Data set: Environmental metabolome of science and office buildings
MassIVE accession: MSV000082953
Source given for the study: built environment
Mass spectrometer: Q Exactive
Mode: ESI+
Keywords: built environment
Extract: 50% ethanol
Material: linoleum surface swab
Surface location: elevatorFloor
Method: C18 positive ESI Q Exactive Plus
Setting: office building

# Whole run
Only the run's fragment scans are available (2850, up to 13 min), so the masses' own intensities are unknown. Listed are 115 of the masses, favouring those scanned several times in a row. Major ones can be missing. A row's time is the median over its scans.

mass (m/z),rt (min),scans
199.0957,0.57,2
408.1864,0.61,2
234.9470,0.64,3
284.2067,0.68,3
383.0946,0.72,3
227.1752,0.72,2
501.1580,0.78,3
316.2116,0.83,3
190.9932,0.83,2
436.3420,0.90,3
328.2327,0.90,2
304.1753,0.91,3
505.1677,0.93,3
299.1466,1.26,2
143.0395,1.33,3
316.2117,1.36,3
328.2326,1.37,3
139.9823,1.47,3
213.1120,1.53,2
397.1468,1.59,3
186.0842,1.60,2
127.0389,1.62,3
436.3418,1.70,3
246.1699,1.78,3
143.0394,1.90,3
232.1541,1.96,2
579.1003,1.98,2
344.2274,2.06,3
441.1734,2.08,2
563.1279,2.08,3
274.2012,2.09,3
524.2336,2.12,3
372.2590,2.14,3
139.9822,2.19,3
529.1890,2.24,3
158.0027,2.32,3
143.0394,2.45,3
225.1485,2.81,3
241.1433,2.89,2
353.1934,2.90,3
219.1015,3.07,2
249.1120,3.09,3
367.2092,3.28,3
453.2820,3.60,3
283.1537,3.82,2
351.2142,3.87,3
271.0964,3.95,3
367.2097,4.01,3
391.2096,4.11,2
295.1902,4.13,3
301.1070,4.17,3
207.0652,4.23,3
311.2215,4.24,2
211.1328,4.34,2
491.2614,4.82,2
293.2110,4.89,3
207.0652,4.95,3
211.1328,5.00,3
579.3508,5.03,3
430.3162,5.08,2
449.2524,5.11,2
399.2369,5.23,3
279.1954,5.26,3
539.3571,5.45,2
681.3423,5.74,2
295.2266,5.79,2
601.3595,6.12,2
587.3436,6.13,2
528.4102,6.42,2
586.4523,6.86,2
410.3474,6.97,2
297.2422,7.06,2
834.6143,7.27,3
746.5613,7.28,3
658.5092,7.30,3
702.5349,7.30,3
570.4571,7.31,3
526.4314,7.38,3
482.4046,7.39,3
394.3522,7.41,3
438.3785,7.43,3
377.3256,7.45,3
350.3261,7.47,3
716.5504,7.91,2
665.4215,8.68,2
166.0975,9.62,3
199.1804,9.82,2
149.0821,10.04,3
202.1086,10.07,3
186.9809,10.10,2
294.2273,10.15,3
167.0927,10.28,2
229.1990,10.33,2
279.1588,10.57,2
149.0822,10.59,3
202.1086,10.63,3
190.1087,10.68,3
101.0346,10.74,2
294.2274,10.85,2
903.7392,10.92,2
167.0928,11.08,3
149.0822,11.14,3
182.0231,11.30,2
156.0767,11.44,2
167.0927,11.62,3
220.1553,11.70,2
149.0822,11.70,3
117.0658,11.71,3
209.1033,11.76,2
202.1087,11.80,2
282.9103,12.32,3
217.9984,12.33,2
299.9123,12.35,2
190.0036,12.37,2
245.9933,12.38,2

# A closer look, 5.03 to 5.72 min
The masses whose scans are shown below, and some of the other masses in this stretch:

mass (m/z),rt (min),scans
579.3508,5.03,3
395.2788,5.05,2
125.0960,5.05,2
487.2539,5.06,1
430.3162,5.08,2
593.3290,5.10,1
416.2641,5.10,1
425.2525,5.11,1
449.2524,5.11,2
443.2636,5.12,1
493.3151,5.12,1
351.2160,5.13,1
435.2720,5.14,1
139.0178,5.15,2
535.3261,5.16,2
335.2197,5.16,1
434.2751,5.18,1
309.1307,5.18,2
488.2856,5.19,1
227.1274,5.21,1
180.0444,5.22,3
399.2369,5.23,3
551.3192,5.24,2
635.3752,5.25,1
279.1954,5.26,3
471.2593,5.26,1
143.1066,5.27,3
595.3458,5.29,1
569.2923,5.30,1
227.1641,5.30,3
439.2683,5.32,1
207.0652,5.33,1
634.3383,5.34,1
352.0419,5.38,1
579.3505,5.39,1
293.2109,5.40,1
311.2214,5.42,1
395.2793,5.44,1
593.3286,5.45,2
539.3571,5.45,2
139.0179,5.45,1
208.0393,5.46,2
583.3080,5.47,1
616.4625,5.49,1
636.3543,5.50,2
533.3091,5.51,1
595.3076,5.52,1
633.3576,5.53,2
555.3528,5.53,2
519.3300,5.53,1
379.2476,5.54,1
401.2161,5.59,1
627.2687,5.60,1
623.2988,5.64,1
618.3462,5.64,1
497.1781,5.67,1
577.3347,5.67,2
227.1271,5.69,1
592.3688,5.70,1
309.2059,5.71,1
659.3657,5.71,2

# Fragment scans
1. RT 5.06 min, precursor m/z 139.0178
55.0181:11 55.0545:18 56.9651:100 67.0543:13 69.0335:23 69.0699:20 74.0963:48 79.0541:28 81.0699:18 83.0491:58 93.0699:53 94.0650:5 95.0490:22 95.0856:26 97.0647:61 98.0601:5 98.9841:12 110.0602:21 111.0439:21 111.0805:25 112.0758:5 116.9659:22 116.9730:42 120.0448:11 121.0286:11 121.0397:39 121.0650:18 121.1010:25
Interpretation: Fragments with one fitting formula: 55.0545 C4H7+.

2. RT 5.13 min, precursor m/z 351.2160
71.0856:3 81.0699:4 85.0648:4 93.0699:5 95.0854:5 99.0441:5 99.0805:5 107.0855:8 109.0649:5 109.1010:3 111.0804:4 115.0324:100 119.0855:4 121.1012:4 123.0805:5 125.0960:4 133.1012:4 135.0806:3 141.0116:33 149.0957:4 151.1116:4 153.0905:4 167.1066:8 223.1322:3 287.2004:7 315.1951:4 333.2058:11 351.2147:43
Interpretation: Composition C20H31O5+; not identified further. A better scan would help confirm this. Much of the strong signal is not assigned to this ion.

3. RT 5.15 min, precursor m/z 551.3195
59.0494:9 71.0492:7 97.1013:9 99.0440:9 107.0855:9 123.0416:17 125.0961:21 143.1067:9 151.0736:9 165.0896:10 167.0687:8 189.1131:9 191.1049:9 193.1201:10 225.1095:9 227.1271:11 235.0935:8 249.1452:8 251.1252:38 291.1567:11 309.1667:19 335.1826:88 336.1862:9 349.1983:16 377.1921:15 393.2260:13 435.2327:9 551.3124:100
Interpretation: Fragments with one fitting formula: 143.1067 C8H15O2+, 125.0961 C8H13O+, 107.0855 C8H11+, 99.0440 C5H7O2+, 97.1013 C7H13+, 71.0492 C4H7O+, 59.0494 C3H7O+.

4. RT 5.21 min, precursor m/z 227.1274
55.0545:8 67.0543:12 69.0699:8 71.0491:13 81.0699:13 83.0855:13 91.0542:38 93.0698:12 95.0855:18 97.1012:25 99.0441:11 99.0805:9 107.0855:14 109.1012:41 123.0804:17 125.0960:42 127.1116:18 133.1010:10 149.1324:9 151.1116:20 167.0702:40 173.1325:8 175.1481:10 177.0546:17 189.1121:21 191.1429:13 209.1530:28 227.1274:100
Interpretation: Composition C12H19O4+; not identified further.
Annotated peaks: m/z 227.1274 precursor; m/z 189.1121 C9H17O4+ (loss of C3H2); m/z 167.0702 C9H11O3+ (loss of C3H8O); m/z 151.1116 C10H15O+ (loss of C2H4O3); m/z 149.1324 C11H17+ (loss of CH2O4); m/z 133.1010 C10H13+ (loss of C2H6O4); m/z 127.1116 C8H15O+ (loss of C4H4O3); m/z 125.0960 C8H13O+ (loss of C4H6O3); m/z 123.0804 C8H11O+ (loss of C4H8O3); m/z 109.1012 C8H13+ (loss of C4H6O4); m/z 107.0855 C8H11+ (loss of C4H8O4); m/z 99.0805 C6H11O+ (loss of C6H8O3); m/z 99.0441 C5H7O2+ (loss of C7H12O2); m/z 97.1012 C7H13+ (loss of C5H6O4); m/z 95.0855 C7H11+ (loss of C5H8O4); m/z 93.0698 C7H9+ (loss of C5H10O4); m/z 91.0542 C7H7+ (loss of C5H12O4); m/z 83.0855 C6H11+ (loss of C6H8O4); m/z 81.0699 C6H9+ (loss of C6H10O4); m/z 71.0491 C4H7O+ (loss of C8H12O3); m/z 69.0699 C5H9+ (loss of C7H10O4); m/z 67.0543 C5H7+ (loss of C7H12O4); m/z 55.0545 C4H7+ (loss of C8H12O4)

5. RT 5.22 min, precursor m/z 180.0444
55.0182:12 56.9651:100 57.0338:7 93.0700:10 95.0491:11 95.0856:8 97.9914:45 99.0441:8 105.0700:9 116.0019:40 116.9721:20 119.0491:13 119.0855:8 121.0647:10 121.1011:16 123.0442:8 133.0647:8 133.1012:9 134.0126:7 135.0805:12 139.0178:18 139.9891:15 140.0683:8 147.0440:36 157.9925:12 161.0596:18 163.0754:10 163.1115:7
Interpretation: Fragments with one fitting formula: 105.0700 C8H9+, 57.0338 C3H5O+, 55.0182 C3H3O+.

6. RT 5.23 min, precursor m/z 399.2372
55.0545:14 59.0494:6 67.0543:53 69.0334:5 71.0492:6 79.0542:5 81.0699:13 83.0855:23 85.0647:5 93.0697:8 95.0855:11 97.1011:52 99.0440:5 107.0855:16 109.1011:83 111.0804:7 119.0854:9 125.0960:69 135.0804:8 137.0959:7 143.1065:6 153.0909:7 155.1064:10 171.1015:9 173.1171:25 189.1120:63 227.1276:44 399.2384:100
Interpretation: Ion C21H35O7+, likely [M+H]+ of C21H34O7; structure open.
Annotated peaks: m/z 399.2384 precursor; m/z 227.1276 C12H19O4+ (loss of C9H16O3); m/z 189.1120 C9H17O4+; m/z 173.1171 C9H17O3+; m/z 171.1015 C9H15O3+; m/z 155.1064 C9H15O2+; m/z 153.0909 C9H13O2+; m/z 143.1065 C8H15O2+; m/z 137.0959 C9H13O+; m/z 135.0804 C9H11O+; m/z 125.0960 C8H13O+; m/z 119.0854 C9H11+; m/z 111.0804 C7H11O+; m/z 109.1011 C8H13+; m/z 107.0855 C8H11+; m/z 99.0440 C5H7O2+; m/z 97.1011 C7H13+; m/z 95.0855 C7H11+; m/z 93.0697 C7H9+; m/z 85.0647 C5H9O+; m/z 83.0855 C6H11+; m/z 81.0699 C6H9+; m/z 79.0542 C6H7+; m/z 71.0492 C4H7O+; m/z 69.0334 C4H5O+; m/z 67.0543 C5H7+; m/z 59.0494 C3H7O+; m/z 55.0545 C4H7+

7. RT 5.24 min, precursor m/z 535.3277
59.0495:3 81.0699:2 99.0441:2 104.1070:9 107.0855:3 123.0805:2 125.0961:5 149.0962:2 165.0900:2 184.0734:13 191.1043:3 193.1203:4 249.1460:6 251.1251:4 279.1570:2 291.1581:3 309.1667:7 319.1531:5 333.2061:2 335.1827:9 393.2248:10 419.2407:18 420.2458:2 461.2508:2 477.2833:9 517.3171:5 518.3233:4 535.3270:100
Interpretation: Precursor loses H2O to 517.3171. Fragments with one fitting formula: 149.0962 C10H13O+, 125.0961 C8H13O+, 123.0805 C8H11O+, 107.0855 C8H11+, 104.1070 C5H14NO+, 99.0441 C5H7O2+, 81.0699 C6H9+, 59.0495 C3H7O+.

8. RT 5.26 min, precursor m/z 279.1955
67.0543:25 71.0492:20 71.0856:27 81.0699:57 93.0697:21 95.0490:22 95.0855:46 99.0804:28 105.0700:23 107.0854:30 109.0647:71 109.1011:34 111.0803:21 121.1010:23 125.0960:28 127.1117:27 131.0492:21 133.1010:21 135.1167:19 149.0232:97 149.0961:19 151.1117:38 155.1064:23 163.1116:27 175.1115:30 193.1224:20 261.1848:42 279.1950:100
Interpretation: Composition C17H27O3+; not identified further.
Annotated peaks: m/z 279.1950 precursor; m/z 261.1848 C17H25O2+ (loss of H2O); m/z 193.1224 C12H17O2+ (loss of C5H10O); m/z 175.1115 C12H15O+ (loss of C5H12O2); m/z 163.1116 C11H15O+ (loss of C6H12O2); m/z 155.1064 C9H15O2+ (loss of C8H12O); m/z 151.1117 C10H15O+ (loss of C7H12O2); m/z 149.0961 C10H13O+ (loss of C7H14O2); m/z 135.1167 C10H15+ (loss of C7H12O3); m/z 133.1010 C10H13+ (loss of C7H14O3); m/z 131.0492 C9H7O+; m/z 127.1117 C8H15O+ (loss of C9H12O2); m/z 125.0960 C8H13O+ (loss of C9H14O2); m/z 121.1010 C9H13+ (loss of C8H14O3); m/z 111.0803 C7H11O+ (loss of C10H16O2); m/z 109.1011 C8H13+ (loss of C9H14O3); m/z 109.0647 C7H9O+ (loss of C10H18O2); m/z 107.0854 C8H11+ (loss of C9H16O3); m/z 105.0700 C8H9+ (loss of C9H18O3); m/z 99.0804 C6H11O+ (loss of C11H16O2); m/z 95.0855 C7H11+ (loss of C10H16O3); m/z 95.0490 C6H7O+ (loss of C11H20O2); m/z 93.0697 C7H9+ (loss of C10H18O3); m/z 81.0699 C6H9+ (loss of C11H18O3); m/z 71.0856 C5H11+; m/z 71.0492 C4H7O+; m/z 67.0543 C5H7+

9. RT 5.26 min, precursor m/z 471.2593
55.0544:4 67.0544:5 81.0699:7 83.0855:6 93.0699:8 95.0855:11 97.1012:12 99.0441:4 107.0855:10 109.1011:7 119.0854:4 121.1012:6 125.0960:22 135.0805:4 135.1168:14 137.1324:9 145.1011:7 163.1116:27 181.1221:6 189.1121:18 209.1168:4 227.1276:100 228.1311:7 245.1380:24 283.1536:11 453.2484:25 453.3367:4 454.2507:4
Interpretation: Tentative composition C24H39O9+.
Annotated peaks: m/z 453.2484 C24H37O8+ (loss of H2O); m/z 283.1536 C15H23O5+ (loss of C9H16O4); m/z 245.1380 C12H21O5+; m/z 227.1276 C12H19O4+; m/z 209.1168 C12H17O3+; m/z 189.1121 C9H17O4+; m/z 181.1221 C11H17O2+; m/z 163.1116 C11H15O+; m/z 145.1011 C11H13+; m/z 137.1324 C10H17+; m/z 135.1168 C10H15+; m/z 135.0805 C9H11O+; m/z 125.0960 C8H13O+; m/z 121.1012 C9H13+; m/z 119.0854 C9H11+; m/z 109.1011 C8H13+; m/z 107.0855 C8H11+; m/z 99.0441 C5H7O2+; m/z 97.1012 C7H13+; m/z 95.0855 C7H11+; m/z 93.0699 C7H9+; m/z 83.0855 C6H11+; m/z 81.0699 C6H9+; m/z 67.0544 C5H7+; m/z 55.0544 C4H7+

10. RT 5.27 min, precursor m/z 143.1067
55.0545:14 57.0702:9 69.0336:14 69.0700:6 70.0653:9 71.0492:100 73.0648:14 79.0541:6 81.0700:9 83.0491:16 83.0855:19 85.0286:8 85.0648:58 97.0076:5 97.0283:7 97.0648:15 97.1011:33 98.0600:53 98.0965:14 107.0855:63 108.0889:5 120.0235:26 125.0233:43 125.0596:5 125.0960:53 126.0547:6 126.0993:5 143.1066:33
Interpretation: Composition C8H15O2+; not identified further.
Annotated peaks: m/z 143.1066 precursor; m/z 125.0960 C8H13O+ (loss of H2O); m/z 107.0855 C8H11+ (loss of 2 H2O); m/z 97.1011 C7H13+ (loss of CH2O2); m/z 97.0648 C6H9O+ (loss of C2H6O); m/z 85.0648 C5H9O+ (loss of C3H6O); m/z 85.0286 C4H5O2+ (loss of C4H10); m/z 83.0855 C6H11+ (loss of C2H4O2); m/z 83.0491 C5H7O+ (loss of C3H8O); m/z 81.0700 C6H9+ (loss of C2H6O2); m/z 79.0541 C6H7+; m/z 73.0648 C4H9O+ (loss of C4H6O); m/z 71.0492 C4H7O+ (loss of C4H8O); m/z 69.0700 C5H9+ (loss of C3H6O2); m/z 69.0336 C4H5O+ (loss of C4H10O); m/z 57.0702 C4H9+ (loss of C4H6O2); m/z 55.0545 C4H7+ (loss of C4H8O2)

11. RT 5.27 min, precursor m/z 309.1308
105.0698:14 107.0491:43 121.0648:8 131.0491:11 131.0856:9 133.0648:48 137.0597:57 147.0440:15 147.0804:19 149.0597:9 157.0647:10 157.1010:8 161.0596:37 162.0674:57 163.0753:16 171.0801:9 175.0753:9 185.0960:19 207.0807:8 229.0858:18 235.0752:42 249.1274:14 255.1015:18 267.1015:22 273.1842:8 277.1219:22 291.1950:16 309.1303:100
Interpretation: Tentatively C=C(C)C(=O)OCCOCCOCCOC(=O)C(=C)C (C14H22O6, [M+Na]+). Another ion of the same compound would help confirm this.
Annotated peaks: m/z 309.1303 precursor; m/z 185.0960 C13H13O+; m/z 175.0753 C11H11O2+; m/z 171.0801 C12H11O+; m/z 163.0753 C10H11O2+; m/z 162.0674 C10H10O2+•; m/z 161.0596 C10H9O2+; m/z 157.1010 C12H13+; m/z 157.0647 C11H9O+; m/z 149.0597 C9H9O2+; m/z 147.0804 C10H11O+; m/z 147.0440 C9H7O2+; m/z 137.0597 C8H9O2+ (loss of C6H13NaO4); m/z 133.0648 C9H9O+; m/z 131.0856 C10H11+; m/z 131.0491 C9H7O+; m/z 121.0648 C8H9O+ (loss of C6H13NaO5); m/z 107.0491 C7H7O+; m/z 105.0698 C8H9+

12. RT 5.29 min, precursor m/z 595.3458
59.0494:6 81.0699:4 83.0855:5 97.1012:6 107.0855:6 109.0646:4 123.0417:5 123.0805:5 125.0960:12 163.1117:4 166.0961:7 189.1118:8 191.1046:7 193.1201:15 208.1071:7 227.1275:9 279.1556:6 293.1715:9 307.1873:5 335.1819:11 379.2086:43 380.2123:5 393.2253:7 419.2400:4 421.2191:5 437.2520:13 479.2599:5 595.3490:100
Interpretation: Fragments with one fitting formula: 163.1117 C11H15O+, 125.0960 C8H13O+, 123.0805 C8H11O+, 109.0646 C7H9O+, 107.0855 C8H11+, 97.1012 C7H13+, 83.0855 C6H11+, 81.0699 C6H9+, 59.0494 C3H7O+. Formula candidates: C30H52NaO10+, score 0.20.

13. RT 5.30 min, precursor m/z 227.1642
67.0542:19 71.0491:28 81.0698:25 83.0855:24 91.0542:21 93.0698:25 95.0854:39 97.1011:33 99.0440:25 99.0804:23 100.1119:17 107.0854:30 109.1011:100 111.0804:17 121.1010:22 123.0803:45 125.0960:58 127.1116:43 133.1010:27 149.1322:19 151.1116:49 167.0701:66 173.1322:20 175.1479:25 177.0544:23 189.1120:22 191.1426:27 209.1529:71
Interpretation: Ion C13H23O3+, likely [M+H]+ of C13H22O3; structure open.
Annotated peaks: m/z 209.1529 C13H21O2+ (loss of H2O); m/z 191.1426 C13H19O+ (loss of 2 H2O); m/z 173.1322 C13H17+ (loss of 3 H2O); m/z 151.1116 C10H15O+ (loss of C3H8O2); m/z 149.1322 C11H17+ (loss of C2H6O3); m/z 133.1010 C10H13+; m/z 127.1116 C8H15O+ (loss of C5H8O2); m/z 125.0960 C8H13O+ (loss of C5H10O2); m/z 123.0803 C8H11O+ (loss of C5H12O2); m/z 121.1010 C9H13+ (loss of C4H10O3); m/z 111.0804 C7H11O+ (loss of C6H12O2); m/z 109.1011 C8H13+ (loss of C5H10O3); m/z 107.0854 C8H11+ (loss of C5H12O3); m/z 99.0804 C6H11O+ (loss of C7H12O2); m/z 99.0440 C5H7O2+ (loss of C8H16O); m/z 97.1011 C7H13+ (loss of C6H10O3); m/z 95.0854 C7H11+ (loss of C6H12O3); m/z 93.0698 C7H9+ (loss of C6H14O3); m/z 91.0542 C7H7+; m/z 83.0855 C6H11+ (loss of C7H12O3); m/z 81.0698 C6H9+ (loss of C7H14O3); m/z 71.0491 C4H7O+ (loss of C9H16O2); m/z 67.0542 C5H7+ (loss of C8H16O3)

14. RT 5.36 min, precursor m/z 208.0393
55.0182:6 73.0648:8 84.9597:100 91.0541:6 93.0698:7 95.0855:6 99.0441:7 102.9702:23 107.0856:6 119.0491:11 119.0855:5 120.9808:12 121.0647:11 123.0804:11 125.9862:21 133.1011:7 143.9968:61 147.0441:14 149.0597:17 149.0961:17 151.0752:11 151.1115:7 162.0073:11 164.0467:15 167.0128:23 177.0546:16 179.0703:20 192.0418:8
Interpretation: Reads as calcium adduct ion (CaC7H10N3O2+). A better scan would help confirm this.

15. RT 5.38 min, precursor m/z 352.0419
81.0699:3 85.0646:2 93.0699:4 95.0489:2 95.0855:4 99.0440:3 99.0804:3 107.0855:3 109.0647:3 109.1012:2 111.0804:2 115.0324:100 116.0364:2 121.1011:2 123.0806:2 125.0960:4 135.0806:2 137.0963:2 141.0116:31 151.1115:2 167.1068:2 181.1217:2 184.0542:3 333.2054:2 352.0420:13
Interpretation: [M+H]+ of C14H13N3O4S2, probably Meloxicam, Cc1cnc(NC(=O)C2=C(O)c3ccccc3S(=O)(=O)N2C)s1. Class: Benzothiazines.
Annotated peaks: m/z 352.0420 precursor; m/z 141.0116 C5H5N2OS+; m/z 115.0324 C4H7N2S+
Candidates for C14H13N3O4S2 [M+H]+, with the chance of each: Meloxicam, Cc1cnc(NC(=O)C2=C(O)c3ccccc3S(=O)(=O)N2C)s1 0.78; CN1C(C(=O)N=c2sccn2C)=C(O)c2ccccc2S1(=O)=O (in silico) 0.03; not listed 0.19

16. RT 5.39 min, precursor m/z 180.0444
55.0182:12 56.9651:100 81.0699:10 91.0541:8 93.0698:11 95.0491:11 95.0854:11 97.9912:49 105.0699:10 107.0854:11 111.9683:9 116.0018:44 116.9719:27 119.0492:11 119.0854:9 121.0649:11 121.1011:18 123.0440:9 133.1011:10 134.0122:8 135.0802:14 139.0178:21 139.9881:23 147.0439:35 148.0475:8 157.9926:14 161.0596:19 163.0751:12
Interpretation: Fragments with one fitting formula: 105.0699 C8H9+, 55.0182 C3H3O+.

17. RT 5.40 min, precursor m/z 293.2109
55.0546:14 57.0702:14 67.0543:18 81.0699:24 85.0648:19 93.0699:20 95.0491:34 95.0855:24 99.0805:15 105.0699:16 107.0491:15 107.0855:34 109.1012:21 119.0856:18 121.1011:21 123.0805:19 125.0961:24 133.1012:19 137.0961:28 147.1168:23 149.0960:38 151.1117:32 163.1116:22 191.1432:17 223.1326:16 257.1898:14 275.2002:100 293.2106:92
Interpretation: Composition C18H29O3+; not identified further. Class: Fatty Acyls.
Annotated peaks: m/z 293.2106 precursor; m/z 275.2002 C18H27O2+ (loss of H2O); m/z 257.1898 C18H25O+ (loss of 2 H2O); m/z 223.1326 C13H19O3+ (loss of C5H10); m/z 191.1432 C13H19O+ (loss of C5H10O2); m/z 163.1116 C11H15O+ (loss of C7H14O2); m/z 151.1117 C10H15O+ (loss of C8H14O2); m/z 149.0960 C10H13O+ (loss of C8H16O2); m/z 147.1168 C11H15+ (loss of C7H14O3); m/z 137.0961 C9H13O+ (loss of C9H16O2); m/z 133.1012 C10H13+ (loss of C8H16O3); m/z 125.0961 C8H13O+ (loss of C10H16O2); m/z 123.0805 C8H11O+ (loss of C10H18O2); m/z 121.1011 C9H13+ (loss of C9H16O3); m/z 119.0856 C9H11+ (loss of C9H18O3); m/z 109.1012 C8H13+ (loss of C10H16O3); m/z 107.0855 C8H11+ (loss of C10H18O3); m/z 107.0491 C7H7O+ (loss of C11H22O2); m/z 105.0699 C8H9+ (loss of C10H20O3); m/z 99.0805 C6H11O+ (loss of C12H18O2); m/z 95.0855 C7H11+ (loss of C11H18O3); m/z 95.0491 C6H7O+ (loss of C12H22O2); m/z 93.0699 C7H9+; m/z 85.0648 C5H9O+; m/z 81.0699 C6H9+; m/z 67.0543 C5H7+; m/z 57.0702 C4H9+; m/z 55.0546 C4H7+

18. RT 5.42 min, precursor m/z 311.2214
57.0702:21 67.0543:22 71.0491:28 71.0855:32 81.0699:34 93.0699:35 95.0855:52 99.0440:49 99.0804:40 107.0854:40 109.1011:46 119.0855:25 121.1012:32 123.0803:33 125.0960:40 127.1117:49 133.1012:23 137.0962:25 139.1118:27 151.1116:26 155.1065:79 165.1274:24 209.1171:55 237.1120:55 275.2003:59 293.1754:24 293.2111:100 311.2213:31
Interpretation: Composition C18H31O4+; not identified further. Class: Fatty Acyls.
Annotated peaks: m/z 311.2213 precursor; m/z 293.2111 C18H29O3+ (loss of H2O); m/z 275.2003 C18H27O2+ (loss of 2 H2O); m/z 209.1171 C12H17O3+ (loss of C6H14O); m/z 165.1274 C11H17O+ (loss of C7H14O3); m/z 155.1065 C9H15O2+ (loss of C9H16O2); m/z 151.1116 C10H15O+ (loss of C8H16O3); m/z 139.1118 C9H15O+ (loss of C9H16O3); m/z 137.0962 C9H13O+ (loss of C9H18O3); m/z 133.1012 C10H13+ (loss of C8H18O4); m/z 127.1117 C8H15O+ (loss of C10H16O3); m/z 125.0960 C8H13O+ (loss of C10H18O3); m/z 123.0803 C8H11O+ (loss of C10H20O3); m/z 121.1012 C9H13+ (loss of C9H18O4); m/z 119.0855 C9H11+ (loss of C9H20O4); m/z 109.1011 C8H13+; m/z 107.0854 C8H11+; m/z 99.0804 C6H11O+; m/z 99.0440 C5H7O2+; m/z 95.0855 C7H11+; m/z 93.0699 C7H9+; m/z 81.0699 C6H9+; m/z 71.0855 C5H11+; m/z 71.0491 C4H7O+; m/z 67.0543 C5H7+; m/z 57.0702 C4H9+

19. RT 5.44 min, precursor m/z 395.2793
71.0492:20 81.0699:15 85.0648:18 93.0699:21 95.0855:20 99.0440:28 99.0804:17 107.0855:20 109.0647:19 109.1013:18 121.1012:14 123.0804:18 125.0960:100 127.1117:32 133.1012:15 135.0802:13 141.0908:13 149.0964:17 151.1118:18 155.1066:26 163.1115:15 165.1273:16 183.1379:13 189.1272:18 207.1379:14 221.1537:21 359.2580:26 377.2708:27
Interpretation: Composition C23H39O5+; not identified further.
Annotated peaks: m/z 359.2580 C23H35O3+ (loss of 2 H2O); m/z 221.1537 C14H21O2+ (loss of C9H18O3); m/z 207.1379 C13H19O2+ (loss of C10H20O3); m/z 189.1272 C13H17O+; m/z 183.1379 C11H19O2+; m/z 165.1273 C11H17O+; m/z 163.1115 C11H15O+; m/z 155.1066 C9H15O2+; m/z 151.1118 C10H15O+; m/z 149.0964 C10H13O+; m/z 141.0908 C8H13O2+; m/z 135.0802 C9H11O+; m/z 133.1012 C10H13+; m/z 127.1117 C8H15O+; m/z 125.0960 C8H13O+; m/z 123.0804 C8H11O+; m/z 121.1012 C9H13+; m/z 109.1013 C8H13+; m/z 109.0647 C7H9O+; m/z 107.0855 C8H11+; m/z 99.0804 C6H11O+; m/z 99.0440 C5H7O2+; m/z 95.0855 C7H11+; m/z 93.0699 C7H9+; m/z 85.0648 C5H9O+; m/z 81.0699 C6H9+; m/z 71.0492 C4H7O+

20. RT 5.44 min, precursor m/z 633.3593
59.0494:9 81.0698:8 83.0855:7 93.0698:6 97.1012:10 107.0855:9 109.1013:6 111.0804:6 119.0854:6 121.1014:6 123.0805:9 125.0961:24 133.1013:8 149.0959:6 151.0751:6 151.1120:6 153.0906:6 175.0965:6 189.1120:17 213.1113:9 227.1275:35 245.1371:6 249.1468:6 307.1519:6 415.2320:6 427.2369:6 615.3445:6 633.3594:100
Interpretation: Composition C30H53N2O12+; not identified further. Another ion of the same compound would help confirm this.
Annotated peaks: m/z 633.3594 precursor; m/z 415.2320 C21H35O8+; m/z 227.1275 C12H19O4+; m/z 213.1113 C11H17O4+; m/z 189.1120 C9H17O4+; m/z 175.0965 C8H15O4+; m/z 153.0906 C9H13O2+; m/z 151.1120 C10H15O+; m/z 151.0751 C9H11O2+; m/z 149.0959 C10H13O+; m/z 133.1013 C10H13+; m/z 125.0961 C8H13O+; m/z 123.0805 C8H11O+; m/z 121.1014 C9H13+; m/z 119.0854 C9H11+; m/z 111.0804 C7H11O+; m/z 109.1013 C8H13+; m/z 107.0855 C8H11+; m/z 97.1012 C7H13+; m/z 93.0698 C7H9+; m/z 83.0855 C6H11+; m/z 81.0698 C6H9+; m/z 59.0494 C3H7O+

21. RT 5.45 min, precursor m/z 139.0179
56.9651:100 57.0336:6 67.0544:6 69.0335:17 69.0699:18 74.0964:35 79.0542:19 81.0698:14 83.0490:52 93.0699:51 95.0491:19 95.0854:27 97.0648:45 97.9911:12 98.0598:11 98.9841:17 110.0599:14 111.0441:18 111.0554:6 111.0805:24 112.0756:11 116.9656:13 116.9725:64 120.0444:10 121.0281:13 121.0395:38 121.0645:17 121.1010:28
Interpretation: No confident match or formula.

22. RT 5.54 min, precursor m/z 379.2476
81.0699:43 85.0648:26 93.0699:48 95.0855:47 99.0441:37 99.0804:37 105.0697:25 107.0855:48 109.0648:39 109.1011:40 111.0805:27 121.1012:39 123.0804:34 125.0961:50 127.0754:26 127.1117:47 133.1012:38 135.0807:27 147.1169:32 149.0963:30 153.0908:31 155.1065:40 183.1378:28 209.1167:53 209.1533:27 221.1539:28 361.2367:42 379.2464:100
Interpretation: Composition C22H35O5+; not identified further.
Annotated peaks: m/z 379.2464 precursor; m/z 361.2367 C22H33O4+ (loss of H2O); m/z 221.1539 C14H21O2+ (loss of C8H14O3); m/z 209.1533 C13H21O2+ (loss of C9H14O3); m/z 209.1167 C12H17O3+ (loss of C10H18O2); m/z 183.1378 C11H19O2+ (loss of C11H16O3); m/z 155.1065 C9H15O2+; m/z 153.0908 C9H13O2+; m/z 149.0963 C10H13O+; m/z 147.1169 C11H15+; m/z 135.0807 C9H11O+; m/z 133.1012 C10H13+; m/z 127.1117 C8H15O+; m/z 127.0754 C7H11O2+; m/z 125.0961 C8H13O+; m/z 123.0804 C8H11O+; m/z 121.1012 C9H13+; m/z 111.0805 C7H11O+; m/z 109.1011 C8H13+; m/z 109.0648 C7H9O+; m/z 107.0855 C8H11+; m/z 105.0697 C8H9+; m/z 99.0804 C6H11O+; m/z 99.0441 C5H7O2+; m/z 95.0855 C7H11+; m/z 93.0699 C7H9+; m/z 85.0648 C5H9O+; m/z 81.0699 C6H9+

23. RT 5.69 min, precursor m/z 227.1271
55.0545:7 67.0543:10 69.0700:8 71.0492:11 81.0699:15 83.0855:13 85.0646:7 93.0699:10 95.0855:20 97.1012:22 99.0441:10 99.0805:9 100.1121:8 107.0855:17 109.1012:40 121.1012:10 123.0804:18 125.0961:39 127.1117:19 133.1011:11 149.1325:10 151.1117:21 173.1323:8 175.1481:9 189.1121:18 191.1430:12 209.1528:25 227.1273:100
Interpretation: Composition C12H19O4+; not identified further.
Annotated peaks: m/z 227.1273 precursor; m/z 189.1121 C9H17O4+ (loss of C3H2); m/z 151.1117 C10H15O+ (loss of C2H4O3); m/z 149.1325 C11H17+ (loss of CH2O4); m/z 133.1011 C10H13+ (loss of C2H6O4); m/z 127.1117 C8H15O+ (loss of C4H4O3); m/z 125.0961 C8H13O+ (loss of C4H6O3); m/z 123.0804 C8H11O+ (loss of C4H8O3); m/z 121.1012 C9H13+ (loss of C3H6O4); m/z 109.1012 C8H13+ (loss of C4H6O4); m/z 107.0855 C8H11+ (loss of C4H8O4); m/z 99.0805 C6H11O+ (loss of C6H8O3); m/z 99.0441 C5H7O2+ (loss of C7H12O2); m/z 97.1012 C7H13+ (loss of C5H6O4); m/z 95.0855 C7H11+ (loss of C5H8O4); m/z 93.0699 C7H9+ (loss of C5H10O4); m/z 85.0646 C5H9O+ (loss of C7H10O3); m/z 83.0855 C6H11+ (loss of C6H8O4); m/z 81.0699 C6H9+ (loss of C6H10O4); m/z 71.0492 C4H7O+ (loss of C8H12O3); m/z 69.0700 C5H9+ (loss of C7H10O4); m/z 67.0543 C5H7+ (loss of C7H12O4); m/z 55.0545 C4H7+ (loss of C8H12O4)

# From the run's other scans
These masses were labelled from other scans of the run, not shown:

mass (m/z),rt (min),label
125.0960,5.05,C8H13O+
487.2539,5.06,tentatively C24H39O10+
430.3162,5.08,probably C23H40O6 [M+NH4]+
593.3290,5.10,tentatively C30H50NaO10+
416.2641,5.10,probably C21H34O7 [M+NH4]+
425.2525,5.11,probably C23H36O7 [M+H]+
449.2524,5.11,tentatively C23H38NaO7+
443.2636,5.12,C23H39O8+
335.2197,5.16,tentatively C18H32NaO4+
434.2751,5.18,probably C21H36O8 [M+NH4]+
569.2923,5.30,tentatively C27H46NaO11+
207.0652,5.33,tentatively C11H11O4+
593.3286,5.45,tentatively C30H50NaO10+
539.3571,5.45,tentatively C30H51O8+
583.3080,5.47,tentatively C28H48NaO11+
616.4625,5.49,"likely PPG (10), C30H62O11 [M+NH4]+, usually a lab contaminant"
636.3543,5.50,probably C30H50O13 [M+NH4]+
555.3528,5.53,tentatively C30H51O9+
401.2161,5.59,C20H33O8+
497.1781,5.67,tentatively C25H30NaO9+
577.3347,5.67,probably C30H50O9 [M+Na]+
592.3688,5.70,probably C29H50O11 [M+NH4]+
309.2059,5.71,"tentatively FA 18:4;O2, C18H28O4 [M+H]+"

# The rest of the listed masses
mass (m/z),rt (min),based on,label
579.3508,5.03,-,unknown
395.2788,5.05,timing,probably [M+H-H2O]+ of the molecule that gives 430.3162 (C23H40O6)
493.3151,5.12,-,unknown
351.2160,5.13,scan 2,probably C20H31O5+ (the spectrum may be mixed)
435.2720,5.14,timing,probably [M+Na]+ of the molecule that gives 430.3162 (C23H40O6)
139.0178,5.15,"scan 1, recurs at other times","unknown (perhaps background, or a peak's tail)"
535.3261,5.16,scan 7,unknown
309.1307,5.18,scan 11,"tentatively C=C(C)C(=O)OCCOCCOCCOC(=O)C(=C)C, C14H22O6 [M+Na]+, usually a lab contaminant"
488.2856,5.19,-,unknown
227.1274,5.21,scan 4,C12H19O4+
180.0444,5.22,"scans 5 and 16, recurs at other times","unknown (perhaps background, or a peak's tail)"
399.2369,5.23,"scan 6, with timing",probably [M+H-H2O]+ of the molecule that gives 434.2751 (C21H36O8)
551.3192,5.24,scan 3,unknown
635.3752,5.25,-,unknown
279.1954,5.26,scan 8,C17H27O3+
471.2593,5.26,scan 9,tentatively C24H39O9+
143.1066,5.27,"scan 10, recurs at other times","C8H15O2+ (perhaps background, or a peak's tail)"
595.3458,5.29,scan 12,unknown
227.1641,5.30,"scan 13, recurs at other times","probably C13H22O3 [M+H]+ (perhaps background, or a peak's tail)"
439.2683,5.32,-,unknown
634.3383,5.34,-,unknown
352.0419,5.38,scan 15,"likely Meloxicam, C14H13N3O4S2 [M+H]+"
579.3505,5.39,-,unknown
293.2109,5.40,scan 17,C18H29O3+
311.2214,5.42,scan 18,C18H31O4+
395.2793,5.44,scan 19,C23H39O5+
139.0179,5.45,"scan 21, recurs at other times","unknown (perhaps background, or a peak's tail)"
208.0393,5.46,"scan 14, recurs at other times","probably a calcium adduct ion (perhaps background, or a peak's tail)"
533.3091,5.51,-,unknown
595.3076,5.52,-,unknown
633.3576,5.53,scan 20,probably C30H53N2O12+
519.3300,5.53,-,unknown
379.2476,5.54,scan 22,C22H35O5+
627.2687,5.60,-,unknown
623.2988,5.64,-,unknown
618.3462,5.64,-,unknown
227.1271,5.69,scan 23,C12H19O4+
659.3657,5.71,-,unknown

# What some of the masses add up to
- At 5.08 min, 3 masses probably come from one molecule, C23H40O6: 430.3162 [M+NH4]+, 435.2720 [M+Na]+ and 395.2788 [M+H-H2O]+.
- At 5.18 min, 2 masses probably come from one molecule, C21H36O8: 434.2751 [M+NH4]+ and 399.2369 [M+H-H2O]+.